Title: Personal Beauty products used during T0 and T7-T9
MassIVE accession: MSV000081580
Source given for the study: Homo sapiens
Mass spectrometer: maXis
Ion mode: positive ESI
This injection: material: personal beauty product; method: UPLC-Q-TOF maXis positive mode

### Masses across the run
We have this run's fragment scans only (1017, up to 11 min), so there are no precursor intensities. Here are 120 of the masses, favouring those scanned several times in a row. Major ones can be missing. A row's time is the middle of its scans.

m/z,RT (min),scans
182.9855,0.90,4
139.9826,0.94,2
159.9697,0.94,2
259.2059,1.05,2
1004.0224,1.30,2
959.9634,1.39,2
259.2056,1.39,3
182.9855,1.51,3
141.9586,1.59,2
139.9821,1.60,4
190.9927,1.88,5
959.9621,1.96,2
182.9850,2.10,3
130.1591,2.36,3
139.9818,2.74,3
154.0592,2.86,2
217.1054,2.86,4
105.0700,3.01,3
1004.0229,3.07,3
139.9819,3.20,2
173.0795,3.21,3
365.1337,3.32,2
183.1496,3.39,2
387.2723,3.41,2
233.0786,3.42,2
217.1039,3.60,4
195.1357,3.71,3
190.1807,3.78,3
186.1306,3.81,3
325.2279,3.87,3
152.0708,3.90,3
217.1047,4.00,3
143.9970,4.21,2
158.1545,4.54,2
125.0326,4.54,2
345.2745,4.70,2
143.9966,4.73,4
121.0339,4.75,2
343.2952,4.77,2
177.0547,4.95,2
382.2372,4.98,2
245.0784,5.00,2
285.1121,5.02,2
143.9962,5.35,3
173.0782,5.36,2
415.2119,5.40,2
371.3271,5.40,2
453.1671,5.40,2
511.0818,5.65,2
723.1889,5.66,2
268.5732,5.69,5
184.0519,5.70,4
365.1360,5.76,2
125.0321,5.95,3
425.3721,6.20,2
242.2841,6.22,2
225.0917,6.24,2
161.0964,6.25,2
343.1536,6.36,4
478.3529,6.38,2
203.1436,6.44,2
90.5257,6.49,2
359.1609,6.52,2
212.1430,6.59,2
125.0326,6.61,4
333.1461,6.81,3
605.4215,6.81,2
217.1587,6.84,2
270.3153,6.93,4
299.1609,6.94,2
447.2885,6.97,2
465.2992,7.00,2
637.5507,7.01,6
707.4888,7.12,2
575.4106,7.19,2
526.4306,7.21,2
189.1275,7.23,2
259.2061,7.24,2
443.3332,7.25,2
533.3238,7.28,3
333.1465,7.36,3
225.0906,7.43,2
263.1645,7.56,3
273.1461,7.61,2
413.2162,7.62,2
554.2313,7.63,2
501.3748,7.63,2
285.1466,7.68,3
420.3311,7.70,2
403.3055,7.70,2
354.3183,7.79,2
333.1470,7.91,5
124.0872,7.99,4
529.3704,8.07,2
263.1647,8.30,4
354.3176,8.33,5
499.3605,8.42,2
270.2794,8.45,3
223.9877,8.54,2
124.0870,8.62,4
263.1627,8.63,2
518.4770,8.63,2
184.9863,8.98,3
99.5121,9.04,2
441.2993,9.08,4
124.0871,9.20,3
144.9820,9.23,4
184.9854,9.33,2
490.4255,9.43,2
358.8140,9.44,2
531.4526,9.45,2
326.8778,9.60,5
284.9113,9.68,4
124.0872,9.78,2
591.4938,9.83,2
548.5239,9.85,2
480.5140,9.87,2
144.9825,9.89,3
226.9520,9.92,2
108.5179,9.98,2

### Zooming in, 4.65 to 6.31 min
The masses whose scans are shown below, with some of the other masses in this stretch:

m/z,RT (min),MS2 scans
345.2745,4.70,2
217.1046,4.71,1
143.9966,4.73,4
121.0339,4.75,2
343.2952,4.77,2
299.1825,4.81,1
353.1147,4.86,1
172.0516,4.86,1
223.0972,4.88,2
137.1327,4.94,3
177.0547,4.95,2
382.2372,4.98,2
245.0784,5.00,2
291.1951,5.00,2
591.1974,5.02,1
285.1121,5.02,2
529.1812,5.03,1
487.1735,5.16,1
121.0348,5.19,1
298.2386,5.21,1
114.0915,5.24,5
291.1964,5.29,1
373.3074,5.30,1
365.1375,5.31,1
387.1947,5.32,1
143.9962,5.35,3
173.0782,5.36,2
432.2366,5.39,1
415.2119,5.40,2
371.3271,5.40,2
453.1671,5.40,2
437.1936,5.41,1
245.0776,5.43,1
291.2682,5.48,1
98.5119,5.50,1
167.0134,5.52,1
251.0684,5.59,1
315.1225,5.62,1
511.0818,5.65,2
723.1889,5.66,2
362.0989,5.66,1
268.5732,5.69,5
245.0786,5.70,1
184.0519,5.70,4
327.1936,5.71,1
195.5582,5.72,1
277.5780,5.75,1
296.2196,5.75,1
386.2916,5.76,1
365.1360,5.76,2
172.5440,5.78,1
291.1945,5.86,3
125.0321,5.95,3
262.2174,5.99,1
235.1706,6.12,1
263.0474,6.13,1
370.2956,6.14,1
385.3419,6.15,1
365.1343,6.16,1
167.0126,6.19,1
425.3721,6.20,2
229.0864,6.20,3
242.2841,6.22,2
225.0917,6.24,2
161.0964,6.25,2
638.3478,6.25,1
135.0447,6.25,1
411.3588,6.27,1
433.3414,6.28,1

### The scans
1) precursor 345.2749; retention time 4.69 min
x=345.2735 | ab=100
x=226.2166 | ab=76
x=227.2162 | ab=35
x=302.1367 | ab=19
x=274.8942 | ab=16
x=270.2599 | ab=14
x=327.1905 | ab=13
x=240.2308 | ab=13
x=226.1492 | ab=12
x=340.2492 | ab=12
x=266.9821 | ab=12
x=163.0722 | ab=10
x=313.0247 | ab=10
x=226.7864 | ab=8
Tentative composition C18H37N2O4+. A better scan would help confirm this.

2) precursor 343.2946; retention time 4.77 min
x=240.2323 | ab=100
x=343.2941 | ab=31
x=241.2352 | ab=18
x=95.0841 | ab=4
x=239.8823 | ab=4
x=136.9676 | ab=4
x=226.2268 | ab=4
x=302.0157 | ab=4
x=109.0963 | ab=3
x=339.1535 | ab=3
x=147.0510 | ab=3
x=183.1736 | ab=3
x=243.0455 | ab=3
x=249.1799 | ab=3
Composition C19H39N2O3+; not identified further. Estimated probability 0.98. Class: Carboxylic acids and derivatives. A better scan would help confirm this.
Assigned peaks: 343.2941 C19H39N2O3+ precursor; 240.2323 C15H30NO+; 95.0841 C7H11+

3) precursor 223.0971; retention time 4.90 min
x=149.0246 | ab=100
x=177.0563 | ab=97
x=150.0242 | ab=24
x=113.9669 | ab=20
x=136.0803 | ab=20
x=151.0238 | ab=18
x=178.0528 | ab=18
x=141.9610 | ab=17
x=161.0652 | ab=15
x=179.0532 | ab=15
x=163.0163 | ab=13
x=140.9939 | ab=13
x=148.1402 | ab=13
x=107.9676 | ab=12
Likely formula C12H14O4 ([M+H]+, ion C12H15O4+).

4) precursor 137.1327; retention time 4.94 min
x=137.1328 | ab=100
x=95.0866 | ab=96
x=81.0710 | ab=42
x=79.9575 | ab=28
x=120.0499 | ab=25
Composition C10H17+; not identified further. Estimated probability 1.00.
Assigned peaks: 137.1328 C10H17+ precursor; 95.0866 C7H11+ loss of C3H6; 81.0710 C6H9+ loss of C4H8

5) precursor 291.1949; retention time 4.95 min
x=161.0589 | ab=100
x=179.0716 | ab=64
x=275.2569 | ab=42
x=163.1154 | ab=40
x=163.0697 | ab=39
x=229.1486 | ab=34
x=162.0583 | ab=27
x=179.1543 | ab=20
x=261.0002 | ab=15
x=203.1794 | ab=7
[M+H]+ of C18H26O3; a weak lead is Octinoxate, CCCCC(CC)COC(=O)C=Cc1ccc(OC)cc1 or something close to it. Some main peaks are unassigned, so the spectrum may be mixed.

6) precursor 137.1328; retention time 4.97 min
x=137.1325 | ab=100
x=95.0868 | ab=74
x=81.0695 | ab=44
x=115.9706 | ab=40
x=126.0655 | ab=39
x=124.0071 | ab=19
Composition C10H17+; not identified further. Estimated probability 1.00.
Assigned peaks: 137.1325 C10H17+ precursor; 95.0868 C7H11+ loss of C3H6; 81.0695 C6H9+ loss of C4H8

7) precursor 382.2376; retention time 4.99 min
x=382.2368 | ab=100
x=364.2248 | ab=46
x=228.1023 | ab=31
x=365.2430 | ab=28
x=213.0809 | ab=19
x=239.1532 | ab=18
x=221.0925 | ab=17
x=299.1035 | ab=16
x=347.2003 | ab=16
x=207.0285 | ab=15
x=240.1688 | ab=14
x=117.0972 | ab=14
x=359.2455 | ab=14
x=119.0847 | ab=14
Tentative composition C24H32NO3+. Some main peaks are unassigned, so the spectrum may be mixed.

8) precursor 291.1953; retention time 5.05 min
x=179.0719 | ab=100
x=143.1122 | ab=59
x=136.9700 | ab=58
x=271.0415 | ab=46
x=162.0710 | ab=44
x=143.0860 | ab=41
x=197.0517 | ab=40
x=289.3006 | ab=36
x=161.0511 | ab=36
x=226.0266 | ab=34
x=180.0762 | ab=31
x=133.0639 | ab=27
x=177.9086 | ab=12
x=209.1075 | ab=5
Tentative composition C18H27O3+. Some main peaks are unassigned, so the spectrum may be mixed.

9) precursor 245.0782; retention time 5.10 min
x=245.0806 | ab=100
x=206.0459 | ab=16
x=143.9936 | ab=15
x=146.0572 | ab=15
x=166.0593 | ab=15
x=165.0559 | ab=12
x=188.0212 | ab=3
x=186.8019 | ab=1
Composition C12H14NaO4+; not identified further. This ion alone may not settle the call. Estimated probability 0.91.
Assigned peaks: 245.0806 C12H14NaO4+ precursor; 165.0559 C9H9O3+ loss of C3H5NaO

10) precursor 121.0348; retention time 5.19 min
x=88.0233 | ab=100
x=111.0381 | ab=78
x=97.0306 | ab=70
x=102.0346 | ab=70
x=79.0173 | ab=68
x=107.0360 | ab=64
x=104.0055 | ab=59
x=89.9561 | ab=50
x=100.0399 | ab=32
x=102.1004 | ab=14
Unknown.

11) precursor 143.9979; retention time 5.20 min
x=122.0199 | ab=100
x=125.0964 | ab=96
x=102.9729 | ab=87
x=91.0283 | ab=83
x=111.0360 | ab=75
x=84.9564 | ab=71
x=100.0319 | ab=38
Reads as inorganic or metal-containing ion. A better scan would help confirm this. Estimated probability 0.53.

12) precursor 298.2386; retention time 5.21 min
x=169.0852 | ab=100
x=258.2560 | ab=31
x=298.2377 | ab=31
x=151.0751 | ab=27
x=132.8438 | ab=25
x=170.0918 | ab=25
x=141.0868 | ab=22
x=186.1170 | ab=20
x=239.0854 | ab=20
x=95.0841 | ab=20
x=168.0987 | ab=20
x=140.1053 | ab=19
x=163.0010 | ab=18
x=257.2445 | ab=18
Tentative composition C17H32NO3+. Some main peaks are unassigned, so the spectrum may be mixed.

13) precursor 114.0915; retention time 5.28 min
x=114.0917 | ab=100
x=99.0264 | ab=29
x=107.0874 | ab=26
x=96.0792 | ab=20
Likely formula C6H11NO ([M+H]+, ion C6H12NO+).

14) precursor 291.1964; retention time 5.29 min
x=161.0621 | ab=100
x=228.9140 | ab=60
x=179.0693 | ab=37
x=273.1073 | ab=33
Tentative composition C18H27O3+. Some main peaks are unassigned, so the spectrum may be mixed.

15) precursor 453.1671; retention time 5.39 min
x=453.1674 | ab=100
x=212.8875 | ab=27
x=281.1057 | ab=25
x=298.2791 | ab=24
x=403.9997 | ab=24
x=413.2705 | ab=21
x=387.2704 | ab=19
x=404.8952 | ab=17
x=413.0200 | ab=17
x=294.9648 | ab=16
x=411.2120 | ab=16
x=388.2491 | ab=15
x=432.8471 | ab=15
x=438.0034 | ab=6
Tentative composition C24H30KO6+. This ion alone may not settle the call. Some main peaks are unassigned, so the spectrum may be mixed.

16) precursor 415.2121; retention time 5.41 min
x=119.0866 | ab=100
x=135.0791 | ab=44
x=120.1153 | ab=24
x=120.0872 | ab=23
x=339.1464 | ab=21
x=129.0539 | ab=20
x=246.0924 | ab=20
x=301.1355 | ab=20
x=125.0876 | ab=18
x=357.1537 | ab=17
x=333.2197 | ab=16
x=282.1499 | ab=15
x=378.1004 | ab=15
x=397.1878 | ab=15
Likely formula C24H30O6 ([M+H]+, ion C24H31O6+). Some main peaks are unassigned, so the spectrum may be mixed.

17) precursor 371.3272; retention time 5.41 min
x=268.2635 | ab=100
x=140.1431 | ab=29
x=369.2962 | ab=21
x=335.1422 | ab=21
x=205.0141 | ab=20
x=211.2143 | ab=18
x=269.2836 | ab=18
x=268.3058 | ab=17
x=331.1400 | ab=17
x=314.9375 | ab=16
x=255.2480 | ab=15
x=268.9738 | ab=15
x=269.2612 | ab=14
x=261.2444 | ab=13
Tentative composition C21H43N2O3+. A better scan would help confirm this.

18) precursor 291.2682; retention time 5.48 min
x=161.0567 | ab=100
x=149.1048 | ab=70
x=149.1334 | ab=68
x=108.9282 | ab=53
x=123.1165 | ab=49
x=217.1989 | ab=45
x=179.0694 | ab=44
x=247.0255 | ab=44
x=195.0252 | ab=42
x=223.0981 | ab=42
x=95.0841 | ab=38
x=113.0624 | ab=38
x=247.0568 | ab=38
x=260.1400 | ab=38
Tentative composition C20H35O+. Some main peaks are unassigned, so the spectrum may be mixed.

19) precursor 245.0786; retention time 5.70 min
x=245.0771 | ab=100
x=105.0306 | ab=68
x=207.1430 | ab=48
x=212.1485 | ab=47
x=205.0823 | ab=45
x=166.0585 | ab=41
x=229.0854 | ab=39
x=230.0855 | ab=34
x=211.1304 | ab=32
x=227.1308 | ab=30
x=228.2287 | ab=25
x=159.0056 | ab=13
Composition C12H14NaO4+; not identified further. This ion alone may not settle the call.

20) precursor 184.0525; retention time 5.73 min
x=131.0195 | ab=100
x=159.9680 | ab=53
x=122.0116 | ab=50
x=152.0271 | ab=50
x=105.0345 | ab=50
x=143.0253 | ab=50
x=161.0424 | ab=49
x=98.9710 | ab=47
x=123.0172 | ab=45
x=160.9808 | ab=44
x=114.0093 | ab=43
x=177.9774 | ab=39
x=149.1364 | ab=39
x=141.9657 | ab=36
Precursor loses CH4O to 152.0271.

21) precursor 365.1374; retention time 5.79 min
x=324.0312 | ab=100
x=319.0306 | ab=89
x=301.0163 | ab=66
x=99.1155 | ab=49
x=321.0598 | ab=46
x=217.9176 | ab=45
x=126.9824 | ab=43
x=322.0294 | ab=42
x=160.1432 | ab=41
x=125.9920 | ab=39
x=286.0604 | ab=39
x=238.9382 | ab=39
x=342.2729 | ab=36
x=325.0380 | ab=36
No confident match or formula.

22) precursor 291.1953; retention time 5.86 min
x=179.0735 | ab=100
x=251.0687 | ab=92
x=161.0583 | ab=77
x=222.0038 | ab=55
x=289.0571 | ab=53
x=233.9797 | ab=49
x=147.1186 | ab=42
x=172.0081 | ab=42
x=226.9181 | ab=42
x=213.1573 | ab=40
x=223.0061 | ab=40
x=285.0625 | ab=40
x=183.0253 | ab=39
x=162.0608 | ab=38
Tentative composition C18H27O3+. Some main peaks are unassigned, so the spectrum may be mixed.

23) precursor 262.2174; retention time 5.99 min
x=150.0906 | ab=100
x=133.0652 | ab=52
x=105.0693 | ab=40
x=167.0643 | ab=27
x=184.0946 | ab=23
Likely formula C17H27NO ([M+H]+, ion C17H28NO+). Estimated probability 0.90.
Candidates for C17H27NO [M+H]+, with the chance of each: 4-ethyl-N-(2-ethylhexyl)benzamide, CCCCC(CC)CNC(=O)c1ccc(CC)cc1 (26%); not listed (74%)
Assigned peaks: 150.0906 C9H12NO+; 133.0652 C9H9O+; 105.0693 C8H9+

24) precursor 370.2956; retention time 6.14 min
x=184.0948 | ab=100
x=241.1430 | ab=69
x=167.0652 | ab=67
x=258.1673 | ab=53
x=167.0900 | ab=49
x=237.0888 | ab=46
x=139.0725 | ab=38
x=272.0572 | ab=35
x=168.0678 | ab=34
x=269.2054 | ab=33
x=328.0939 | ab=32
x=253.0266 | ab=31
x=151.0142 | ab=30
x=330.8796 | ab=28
Tentative composition C21H40NO4+. Some main peaks are unassigned, so the spectrum may be mixed.

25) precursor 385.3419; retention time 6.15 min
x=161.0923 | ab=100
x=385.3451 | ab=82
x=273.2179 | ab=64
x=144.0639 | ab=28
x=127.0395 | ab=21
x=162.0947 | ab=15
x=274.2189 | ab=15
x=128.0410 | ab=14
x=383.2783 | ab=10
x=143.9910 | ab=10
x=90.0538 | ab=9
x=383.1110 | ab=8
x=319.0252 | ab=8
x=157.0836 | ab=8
Formula candidates: C22H45N2O3+, score 0.39.

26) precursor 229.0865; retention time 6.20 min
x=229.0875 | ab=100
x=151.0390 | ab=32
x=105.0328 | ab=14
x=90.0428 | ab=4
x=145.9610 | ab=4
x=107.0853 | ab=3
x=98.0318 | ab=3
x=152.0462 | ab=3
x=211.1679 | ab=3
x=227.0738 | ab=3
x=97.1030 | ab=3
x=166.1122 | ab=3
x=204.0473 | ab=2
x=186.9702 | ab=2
Likely formula C14H12O3 ([M+H]+, ion C14H13O3+). Estimated probability 0.83. Class: Benzene and substituted derivatives.
Candidates for C14H12O3 [M+H]+, with the chance of each: oxybenzone, COc1ccc(C(=O)c2ccccc2)c(O)c1 (30%); (2-hydroxy-5-methoxyphenyl)-phenylmethanone, COc1ccc(O)c(C(=O)c2ccccc2)c1 (5%); not listed (65%)
Assigned peaks: 229.0875 C14H13O3+ precursor; 151.0390 C8H7O3+ loss of C6H6; 105.0328 C7H5O+

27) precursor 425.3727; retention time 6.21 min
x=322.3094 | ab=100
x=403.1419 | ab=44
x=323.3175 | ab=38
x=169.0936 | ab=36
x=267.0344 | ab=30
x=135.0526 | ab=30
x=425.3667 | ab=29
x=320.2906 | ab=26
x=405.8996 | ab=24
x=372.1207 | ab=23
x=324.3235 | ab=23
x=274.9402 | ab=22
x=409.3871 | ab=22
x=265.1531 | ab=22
Tentative composition C25H49N2O3+. A better scan would help confirm this. Some main peaks are unassigned, so the spectrum may be mixed.

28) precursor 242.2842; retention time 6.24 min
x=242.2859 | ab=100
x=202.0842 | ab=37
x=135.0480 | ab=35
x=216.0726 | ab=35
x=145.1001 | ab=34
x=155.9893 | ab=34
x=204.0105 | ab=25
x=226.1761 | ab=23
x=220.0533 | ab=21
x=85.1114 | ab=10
Tentative composition C16H36N+. Some main peaks are unassigned, so the spectrum may be mixed.

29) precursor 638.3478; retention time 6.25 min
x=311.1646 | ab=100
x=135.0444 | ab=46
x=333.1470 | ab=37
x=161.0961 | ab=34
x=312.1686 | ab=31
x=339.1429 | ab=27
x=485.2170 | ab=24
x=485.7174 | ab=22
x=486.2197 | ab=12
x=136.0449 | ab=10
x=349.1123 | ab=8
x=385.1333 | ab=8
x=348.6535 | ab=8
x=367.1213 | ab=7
[2M+NH4]+ of C20H22O3, probably Avobenzone, COc1ccc(C(=O)CC(=O)c2ccc(C(C)(C)C)cc2)cc1. This ion alone may not settle the call. Estimated probability 0.72.
Assigned peaks: 333.1470 C22H21O3+; 311.1646 C20H23O3+; 161.0961 C11H13O+; 135.0444 C8H7O2+ methylenedioxybenzyl or methoxybenzoyl

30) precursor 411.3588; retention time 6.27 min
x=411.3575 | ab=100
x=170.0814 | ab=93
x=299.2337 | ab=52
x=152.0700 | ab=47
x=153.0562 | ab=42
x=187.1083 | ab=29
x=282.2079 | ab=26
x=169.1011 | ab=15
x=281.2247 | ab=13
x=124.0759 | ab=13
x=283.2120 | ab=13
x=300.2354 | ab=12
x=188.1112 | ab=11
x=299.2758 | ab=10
Formula candidates: C24H47N2O3+, score 0.67. Top candidate: [M+H]+ of C24H46N2O3. Assuming C24H47N2O3+: assigned product ions: 299.2337 C16H31N2O3+, 282.2079 C16H28NO3+, 187.1083 C8H15N2O3+, 170.0814 C8H12NO3+, 169.1011 C13H13+, 152.0700 C8H10NO2+, 124.0759 C7H10NO+.

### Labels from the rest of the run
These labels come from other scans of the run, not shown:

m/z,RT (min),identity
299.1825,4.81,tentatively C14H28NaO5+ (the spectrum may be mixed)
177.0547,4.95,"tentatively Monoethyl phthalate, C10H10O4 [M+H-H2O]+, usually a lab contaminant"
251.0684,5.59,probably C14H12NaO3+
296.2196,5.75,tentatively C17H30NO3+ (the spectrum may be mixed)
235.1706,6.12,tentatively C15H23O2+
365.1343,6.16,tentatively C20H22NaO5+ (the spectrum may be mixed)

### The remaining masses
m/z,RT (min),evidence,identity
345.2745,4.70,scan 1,tentatively C18H37N2O4+
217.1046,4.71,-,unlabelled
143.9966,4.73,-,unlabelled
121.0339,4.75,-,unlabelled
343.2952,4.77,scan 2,probably C19H39N2O3+
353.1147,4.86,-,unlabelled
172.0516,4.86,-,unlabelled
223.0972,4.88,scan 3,probably C12H14O4 [M+H]+
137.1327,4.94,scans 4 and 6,C10H17+
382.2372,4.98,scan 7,tentatively C24H32NO3+ (the spectrum may be mixed)
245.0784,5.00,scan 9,probably C12H14NaO4+
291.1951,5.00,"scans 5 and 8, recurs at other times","tentatively Octinoxate or an isomer, C18H26O3 [M+H]+ (the spectrum may be mixed), usually a lab contaminant (perhaps background, or a peak's tail)"
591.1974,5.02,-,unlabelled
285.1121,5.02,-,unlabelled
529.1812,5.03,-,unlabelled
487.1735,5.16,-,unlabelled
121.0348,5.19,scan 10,unlabelled
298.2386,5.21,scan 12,tentatively C17H32NO3+ (the spectrum may be mixed)
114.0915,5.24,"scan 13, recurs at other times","probably C6H11NO [M+H]+ (perhaps background, or a peak's tail)"
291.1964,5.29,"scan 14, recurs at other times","tentatively C18H27O3+ (the spectrum may be mixed) (perhaps background, or a peak's tail)"
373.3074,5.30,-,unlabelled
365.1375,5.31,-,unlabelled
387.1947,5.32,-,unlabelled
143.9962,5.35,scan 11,probably an inorganic or metal-containing ion
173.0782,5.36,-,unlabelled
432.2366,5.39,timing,probably [M+NH4]+ of the molecule that gives 415.2119 (C24H30O6)
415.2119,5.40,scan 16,probably C24H30O6 [M+H]+ (the spectrum may be mixed)
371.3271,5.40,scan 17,tentatively C21H43N2O3+
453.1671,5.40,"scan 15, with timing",probably [M+K]+ of the molecule that gives 415.2119 (C24H30O6)
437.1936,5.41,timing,probably [M+Na]+ of the molecule that gives 415.2119 (C24H30O6)
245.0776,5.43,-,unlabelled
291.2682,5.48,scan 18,tentatively C20H35O+ (the spectrum may be mixed)
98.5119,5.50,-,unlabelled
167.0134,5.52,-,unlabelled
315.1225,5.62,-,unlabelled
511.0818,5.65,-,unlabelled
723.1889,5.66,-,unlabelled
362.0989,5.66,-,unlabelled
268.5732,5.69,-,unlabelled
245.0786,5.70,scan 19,probably C12H14NaO4+
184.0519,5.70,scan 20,unlabelled
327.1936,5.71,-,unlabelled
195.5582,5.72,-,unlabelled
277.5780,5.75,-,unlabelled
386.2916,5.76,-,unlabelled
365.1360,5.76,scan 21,unlabelled
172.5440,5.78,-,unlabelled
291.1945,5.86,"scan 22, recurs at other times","tentatively C18H27O3+ (the spectrum may be mixed) (perhaps background, or a peak's tail)"
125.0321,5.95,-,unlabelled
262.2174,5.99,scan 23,probably C17H27NO [M+H]+
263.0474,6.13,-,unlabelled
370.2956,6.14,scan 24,tentatively C21H40NO4+ (the spectrum may be mixed)
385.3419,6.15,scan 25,unlabelled
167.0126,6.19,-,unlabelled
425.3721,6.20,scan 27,tentatively C25H49N2O3+ (the spectrum may be mixed)
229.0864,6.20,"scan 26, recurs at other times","probably C14H12O3 [M+H]+ (perhaps background, or a peak's tail)"
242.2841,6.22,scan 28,tentatively C16H36N+ (the spectrum may be mixed)
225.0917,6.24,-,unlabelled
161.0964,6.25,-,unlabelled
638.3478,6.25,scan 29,"likely Avobenzone, C20H22O3 [2M+NH4]+"
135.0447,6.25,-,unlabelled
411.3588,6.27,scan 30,unlabelled
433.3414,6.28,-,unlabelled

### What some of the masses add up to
- At 5.40 min, 4 masses probably come from one molecule, C24H30O6: 415.2119 [M+H]+, 437.1936 [M+Na]+, 432.2366 [M+NH4]+ and 453.1671 [M+K]+.